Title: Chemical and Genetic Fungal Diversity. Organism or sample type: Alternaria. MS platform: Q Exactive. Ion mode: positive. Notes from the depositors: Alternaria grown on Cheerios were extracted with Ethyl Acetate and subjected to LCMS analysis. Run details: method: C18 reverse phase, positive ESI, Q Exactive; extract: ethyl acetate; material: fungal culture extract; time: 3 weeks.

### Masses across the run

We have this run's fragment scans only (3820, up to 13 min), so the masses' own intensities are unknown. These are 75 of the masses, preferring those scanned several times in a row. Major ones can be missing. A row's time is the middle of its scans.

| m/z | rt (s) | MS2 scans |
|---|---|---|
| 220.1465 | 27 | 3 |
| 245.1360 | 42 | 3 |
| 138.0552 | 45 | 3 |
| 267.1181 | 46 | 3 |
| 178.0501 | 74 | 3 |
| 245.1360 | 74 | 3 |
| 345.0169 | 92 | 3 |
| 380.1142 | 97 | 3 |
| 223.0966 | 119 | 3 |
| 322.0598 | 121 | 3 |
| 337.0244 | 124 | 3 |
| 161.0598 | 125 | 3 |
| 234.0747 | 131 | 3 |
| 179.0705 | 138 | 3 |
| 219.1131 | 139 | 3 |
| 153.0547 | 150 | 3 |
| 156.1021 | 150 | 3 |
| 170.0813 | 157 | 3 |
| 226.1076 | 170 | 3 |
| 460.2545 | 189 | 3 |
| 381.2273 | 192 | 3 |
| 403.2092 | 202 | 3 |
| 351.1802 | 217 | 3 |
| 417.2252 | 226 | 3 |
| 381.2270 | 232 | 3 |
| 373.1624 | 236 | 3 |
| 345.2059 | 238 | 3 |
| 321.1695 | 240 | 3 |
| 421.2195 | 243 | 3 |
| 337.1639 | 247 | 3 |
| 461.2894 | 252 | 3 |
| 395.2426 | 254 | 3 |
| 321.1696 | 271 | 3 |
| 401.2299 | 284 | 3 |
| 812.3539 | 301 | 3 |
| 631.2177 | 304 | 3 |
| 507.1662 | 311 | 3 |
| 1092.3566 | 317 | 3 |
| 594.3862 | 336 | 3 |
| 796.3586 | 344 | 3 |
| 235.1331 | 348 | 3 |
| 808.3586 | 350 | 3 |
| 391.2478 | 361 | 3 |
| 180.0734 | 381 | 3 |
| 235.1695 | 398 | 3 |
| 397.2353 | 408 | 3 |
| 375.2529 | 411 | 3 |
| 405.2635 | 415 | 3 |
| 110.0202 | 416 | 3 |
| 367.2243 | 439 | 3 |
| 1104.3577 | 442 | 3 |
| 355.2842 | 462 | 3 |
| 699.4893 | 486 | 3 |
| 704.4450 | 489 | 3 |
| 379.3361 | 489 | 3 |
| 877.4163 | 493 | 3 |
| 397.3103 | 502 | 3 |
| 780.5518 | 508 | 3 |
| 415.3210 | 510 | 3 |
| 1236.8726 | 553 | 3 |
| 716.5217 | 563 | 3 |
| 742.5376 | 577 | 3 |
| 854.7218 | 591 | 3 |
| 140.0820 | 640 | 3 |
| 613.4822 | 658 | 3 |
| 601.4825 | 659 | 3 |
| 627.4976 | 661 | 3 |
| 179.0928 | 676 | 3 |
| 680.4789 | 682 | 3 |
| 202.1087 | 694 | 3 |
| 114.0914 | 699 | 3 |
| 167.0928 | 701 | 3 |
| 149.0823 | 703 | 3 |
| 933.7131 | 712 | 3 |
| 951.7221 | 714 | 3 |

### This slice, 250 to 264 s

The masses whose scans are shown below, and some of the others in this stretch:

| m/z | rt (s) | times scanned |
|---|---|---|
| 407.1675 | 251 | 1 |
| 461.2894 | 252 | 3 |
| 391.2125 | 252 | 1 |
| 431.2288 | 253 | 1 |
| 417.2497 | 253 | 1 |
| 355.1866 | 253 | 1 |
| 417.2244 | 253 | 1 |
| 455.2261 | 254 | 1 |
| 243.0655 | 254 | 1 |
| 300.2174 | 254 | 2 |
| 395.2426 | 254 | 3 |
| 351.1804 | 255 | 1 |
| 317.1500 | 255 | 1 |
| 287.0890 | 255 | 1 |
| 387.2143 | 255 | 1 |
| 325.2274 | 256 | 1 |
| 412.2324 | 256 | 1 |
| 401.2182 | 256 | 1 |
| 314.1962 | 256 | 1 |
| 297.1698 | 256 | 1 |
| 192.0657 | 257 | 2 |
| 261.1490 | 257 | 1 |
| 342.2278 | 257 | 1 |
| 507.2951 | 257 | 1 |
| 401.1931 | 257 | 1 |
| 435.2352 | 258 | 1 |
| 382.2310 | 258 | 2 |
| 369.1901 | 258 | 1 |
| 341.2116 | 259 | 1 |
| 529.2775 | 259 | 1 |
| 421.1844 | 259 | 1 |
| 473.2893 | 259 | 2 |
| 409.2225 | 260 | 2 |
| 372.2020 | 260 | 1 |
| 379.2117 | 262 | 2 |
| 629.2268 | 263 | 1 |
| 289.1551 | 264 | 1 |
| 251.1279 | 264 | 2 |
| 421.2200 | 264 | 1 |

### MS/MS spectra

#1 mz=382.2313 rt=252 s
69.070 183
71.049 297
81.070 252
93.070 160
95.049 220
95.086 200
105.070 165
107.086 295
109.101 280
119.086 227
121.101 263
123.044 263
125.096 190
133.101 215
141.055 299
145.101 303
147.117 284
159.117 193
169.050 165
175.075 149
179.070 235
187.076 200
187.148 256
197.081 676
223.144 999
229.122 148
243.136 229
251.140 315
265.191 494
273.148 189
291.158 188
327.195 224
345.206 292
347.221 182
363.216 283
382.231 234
Ion formula probably C21H33O6+. The selected precursor is its M+1 isotope peak.

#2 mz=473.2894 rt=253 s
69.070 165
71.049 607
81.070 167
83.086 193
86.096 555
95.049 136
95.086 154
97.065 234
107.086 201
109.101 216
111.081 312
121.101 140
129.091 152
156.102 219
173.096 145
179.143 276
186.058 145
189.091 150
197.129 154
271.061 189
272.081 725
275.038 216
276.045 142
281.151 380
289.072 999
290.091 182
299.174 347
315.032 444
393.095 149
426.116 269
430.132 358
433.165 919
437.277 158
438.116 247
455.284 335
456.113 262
Fragments with one fitting formula: 156.102 C8H14NO2+, 111.081 C7H11O+, 97.065 C6H9O+, 86.096 C5H12N+, 71.049 C4H7O+.

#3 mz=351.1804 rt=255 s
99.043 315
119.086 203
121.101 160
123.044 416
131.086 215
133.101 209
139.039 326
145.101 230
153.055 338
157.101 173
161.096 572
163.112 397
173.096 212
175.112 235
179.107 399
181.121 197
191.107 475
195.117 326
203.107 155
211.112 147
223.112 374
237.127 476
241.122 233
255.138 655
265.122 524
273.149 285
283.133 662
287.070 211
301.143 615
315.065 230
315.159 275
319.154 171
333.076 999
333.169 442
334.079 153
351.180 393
Precursor loses H2O to 333.169, CH4O to 319.154, 2 H2O to 315.159. C19H27O6+; most likely C19H26O6 as [M+H]+. No structure assigned.
Chance of each structure for C19H26O6 [M+H]+: COC(=O)C(C)=CCCC(C)=CCC1(CC(=O)O)CC(=O)CCC1=O: 7%; C=C(CCC(=O)O)C1CCC2(C)OC3=C(CC12)C(=O)C(OC)CC3O (in silico): 3%; none of these: 90%

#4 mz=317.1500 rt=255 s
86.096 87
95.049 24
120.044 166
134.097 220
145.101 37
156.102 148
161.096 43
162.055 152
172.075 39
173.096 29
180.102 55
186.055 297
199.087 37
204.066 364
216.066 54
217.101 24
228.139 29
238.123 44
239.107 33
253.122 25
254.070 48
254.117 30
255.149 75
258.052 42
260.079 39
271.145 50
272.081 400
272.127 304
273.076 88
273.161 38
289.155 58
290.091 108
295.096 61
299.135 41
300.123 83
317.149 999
Precursor loses NH3 to 300.123, CO to 289.155, CH3NO to 272.127, CH2O2 to 271.145. C17H21N2O4+; most likely C17H20N2O4 as [M+H]+. No structure assigned.

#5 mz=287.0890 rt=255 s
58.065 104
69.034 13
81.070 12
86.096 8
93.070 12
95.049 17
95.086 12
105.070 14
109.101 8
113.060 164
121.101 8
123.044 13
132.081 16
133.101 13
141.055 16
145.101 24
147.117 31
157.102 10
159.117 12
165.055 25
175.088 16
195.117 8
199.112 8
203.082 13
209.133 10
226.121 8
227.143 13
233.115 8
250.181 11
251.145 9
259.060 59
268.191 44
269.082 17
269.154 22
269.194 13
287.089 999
C14H16NaO5+; most likely C14H16O5 as [M+Na]+. No structure assigned. This scan alone may not settle the call.

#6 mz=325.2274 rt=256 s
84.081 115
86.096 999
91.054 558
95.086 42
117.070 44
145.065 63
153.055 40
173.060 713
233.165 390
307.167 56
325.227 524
Likely Denatonium, CC[N+](CC)(CC(=O)Nc1c(C)cccc1C)Cc1ccccc1 (C21H29N2O, [M]+). Class: Carboxylic acids and derivatives.
Chance of each structure for C21H29N2O [M]+: Denatonium, CC[N+](CC)(CC(=O)Nc1c(C)cccc1C)Cc1ccccc1: 87%; none of these: 13%

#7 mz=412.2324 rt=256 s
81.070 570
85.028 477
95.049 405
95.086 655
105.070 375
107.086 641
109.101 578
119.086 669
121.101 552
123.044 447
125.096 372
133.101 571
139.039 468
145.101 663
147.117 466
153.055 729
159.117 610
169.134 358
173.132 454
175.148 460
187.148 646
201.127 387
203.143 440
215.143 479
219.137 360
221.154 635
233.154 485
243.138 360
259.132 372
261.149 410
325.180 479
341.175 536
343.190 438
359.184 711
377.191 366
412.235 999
Ion formula probably C21H34NO7+. This scan alone may not settle the call.

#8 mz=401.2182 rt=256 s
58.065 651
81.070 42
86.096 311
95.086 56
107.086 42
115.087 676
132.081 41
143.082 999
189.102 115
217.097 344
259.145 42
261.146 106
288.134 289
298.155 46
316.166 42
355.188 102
Tentatively CC(C)CC1NC(=O)C(C)N(C)C(=O)CNC(=O)C(=Cc2ccccc2)NC1=O or a related isomer (C21H28N4O4, [M+H]+).
Chance of each structure for C21H28N4O4 [M+H]+: CC(C)CC1NC(=O)C(C)N(C)C(=O)CNC(=O)C(=Cc2ccccc2)NC1=O: 28%; none of these: 72%

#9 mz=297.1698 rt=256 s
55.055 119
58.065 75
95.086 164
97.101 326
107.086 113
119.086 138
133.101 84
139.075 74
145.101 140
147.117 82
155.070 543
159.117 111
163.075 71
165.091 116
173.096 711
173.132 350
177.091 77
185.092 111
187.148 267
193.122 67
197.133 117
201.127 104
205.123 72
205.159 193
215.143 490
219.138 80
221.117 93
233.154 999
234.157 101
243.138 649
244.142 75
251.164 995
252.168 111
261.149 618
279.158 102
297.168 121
Composition C16H25O5+; not identified further.

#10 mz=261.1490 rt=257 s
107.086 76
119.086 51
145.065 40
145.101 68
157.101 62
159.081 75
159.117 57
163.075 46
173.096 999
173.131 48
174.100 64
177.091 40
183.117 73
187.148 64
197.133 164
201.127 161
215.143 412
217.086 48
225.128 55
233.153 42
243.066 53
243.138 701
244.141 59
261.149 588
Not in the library, but it fragments like Terrecyclic Acid (C=C1C(=O)CC2C3CCC(C(=O)O)C12CC3(C)C) offset by +12.0000 = +C. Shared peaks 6, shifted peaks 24. That gives C16H20O3 ([M+H]+). Treat the relationship as a lead only.

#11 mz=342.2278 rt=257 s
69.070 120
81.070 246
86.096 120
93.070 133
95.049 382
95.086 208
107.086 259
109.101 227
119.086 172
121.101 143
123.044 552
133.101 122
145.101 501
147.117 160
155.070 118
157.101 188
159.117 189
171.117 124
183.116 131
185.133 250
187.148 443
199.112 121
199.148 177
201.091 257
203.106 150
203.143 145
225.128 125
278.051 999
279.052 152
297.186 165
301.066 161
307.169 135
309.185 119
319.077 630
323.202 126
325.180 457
C18H32NO5+; most likely C18H28O5 as [M+NH4]+. No structure assigned. This scan alone may not settle the call.

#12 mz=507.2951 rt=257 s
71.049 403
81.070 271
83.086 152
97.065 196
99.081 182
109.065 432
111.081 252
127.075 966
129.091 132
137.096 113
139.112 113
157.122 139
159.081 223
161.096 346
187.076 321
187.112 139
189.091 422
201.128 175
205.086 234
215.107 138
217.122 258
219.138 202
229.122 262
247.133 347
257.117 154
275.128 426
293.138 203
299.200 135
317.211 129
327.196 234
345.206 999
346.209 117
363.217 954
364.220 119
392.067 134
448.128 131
Ion formula probably C28H43O8+.

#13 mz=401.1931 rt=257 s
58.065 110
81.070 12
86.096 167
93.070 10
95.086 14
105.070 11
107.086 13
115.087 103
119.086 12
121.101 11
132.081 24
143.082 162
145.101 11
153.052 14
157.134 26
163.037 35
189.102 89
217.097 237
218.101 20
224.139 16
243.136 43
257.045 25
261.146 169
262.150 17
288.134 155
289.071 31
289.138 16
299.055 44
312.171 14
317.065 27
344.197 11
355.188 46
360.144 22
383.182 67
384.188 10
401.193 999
Precursor loses H2O to 383.182, CH2O2 to 355.188. Fragments with one fitting formula: 157.134 C8H17N2O+, 143.082 C6H11N2O2+, 115.087 C5H11N2O+, 86.096 C5H12N+, 58.065 C3H8N+. Tentative formulas, best first: C19H25N6O4+ 0.58. The first would be C19H24N6O4 as [M+H]+.

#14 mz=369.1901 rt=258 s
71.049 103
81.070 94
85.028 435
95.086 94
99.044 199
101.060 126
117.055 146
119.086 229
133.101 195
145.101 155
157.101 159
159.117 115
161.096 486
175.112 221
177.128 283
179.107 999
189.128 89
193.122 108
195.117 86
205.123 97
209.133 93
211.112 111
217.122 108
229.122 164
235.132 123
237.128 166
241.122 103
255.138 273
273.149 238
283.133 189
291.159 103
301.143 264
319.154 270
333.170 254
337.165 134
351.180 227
Ion formula probably C19H29O7+. This ion alone may not settle the call.

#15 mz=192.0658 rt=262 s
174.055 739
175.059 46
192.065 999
Composition C10H10NO3+; not identified further.

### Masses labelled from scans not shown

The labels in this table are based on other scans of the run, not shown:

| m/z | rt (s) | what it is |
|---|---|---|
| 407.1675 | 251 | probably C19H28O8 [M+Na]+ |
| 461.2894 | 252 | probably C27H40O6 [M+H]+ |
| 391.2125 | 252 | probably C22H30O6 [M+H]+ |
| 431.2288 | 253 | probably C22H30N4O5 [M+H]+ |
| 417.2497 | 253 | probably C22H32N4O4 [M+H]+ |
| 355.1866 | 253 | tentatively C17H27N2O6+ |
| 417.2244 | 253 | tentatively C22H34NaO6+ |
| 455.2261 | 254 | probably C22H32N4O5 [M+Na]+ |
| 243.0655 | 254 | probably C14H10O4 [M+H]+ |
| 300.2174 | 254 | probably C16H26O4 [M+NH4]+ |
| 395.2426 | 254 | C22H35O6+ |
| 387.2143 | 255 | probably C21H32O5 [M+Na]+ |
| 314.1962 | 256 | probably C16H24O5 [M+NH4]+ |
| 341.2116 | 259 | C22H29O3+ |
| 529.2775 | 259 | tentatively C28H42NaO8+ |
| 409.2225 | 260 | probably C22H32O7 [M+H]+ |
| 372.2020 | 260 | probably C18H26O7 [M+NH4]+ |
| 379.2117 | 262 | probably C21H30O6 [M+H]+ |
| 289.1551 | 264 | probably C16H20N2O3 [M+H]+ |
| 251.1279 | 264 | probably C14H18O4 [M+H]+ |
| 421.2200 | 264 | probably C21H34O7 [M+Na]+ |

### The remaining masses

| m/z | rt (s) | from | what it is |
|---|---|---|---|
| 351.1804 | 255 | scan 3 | probably C19H26O6 [M+H]+ |
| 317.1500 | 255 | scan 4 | probably C17H20N2O4 [M+H]+ |
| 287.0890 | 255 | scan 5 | probably C14H16O5 [M+Na]+ |
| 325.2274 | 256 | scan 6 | likely Denatonium, C21H29N2O [M]+, usually a lab contaminant |
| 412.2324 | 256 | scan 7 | tentatively C21H34NO7+ |
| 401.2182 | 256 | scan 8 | tentatively CC(C)CC1NC(=O)C(C)N(C)C(=O)CNC(=O)C(=Cc2ccccc2)NC1=O or an isomer, C21H28N4O4 [M+H]+ |
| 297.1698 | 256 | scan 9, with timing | probably [M+H]+ of the molecule that gives 314.1962 (C16H24O5) |
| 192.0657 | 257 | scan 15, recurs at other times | C10H10NO3+ (perhaps background, or a peak's tail) |
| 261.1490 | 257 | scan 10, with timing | probably [M+H-2H2O]+ of the molecule that gives 314.1962 (C16H24O5) |
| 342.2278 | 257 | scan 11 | probably C18H28O5 [M+NH4]+ |
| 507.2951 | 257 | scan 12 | tentatively C28H43O8+ |
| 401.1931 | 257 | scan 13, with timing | probably [M+Na]+ of the molecule that gives 379.2117 (C21H30O6) |
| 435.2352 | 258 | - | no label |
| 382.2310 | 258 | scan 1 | perhaps an isotope peak of C21H33O6+ |
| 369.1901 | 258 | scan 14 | tentatively C19H29O7+ |
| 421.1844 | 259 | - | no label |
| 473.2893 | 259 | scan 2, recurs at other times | no label (perhaps background, or a peak's tail) |
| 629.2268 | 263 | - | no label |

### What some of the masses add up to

- At 256 s, 3 masses probably come from one molecule, C16H24O5: 314.1962 [M+NH4]+, 297.1698 [M+H]+ and 261.1490 [M+H-2H2O]+.
- At 262 s, 2 masses probably come from one molecule, C21H30O6: 379.2117 [M+H]+ and 401.1931 [M+Na]+.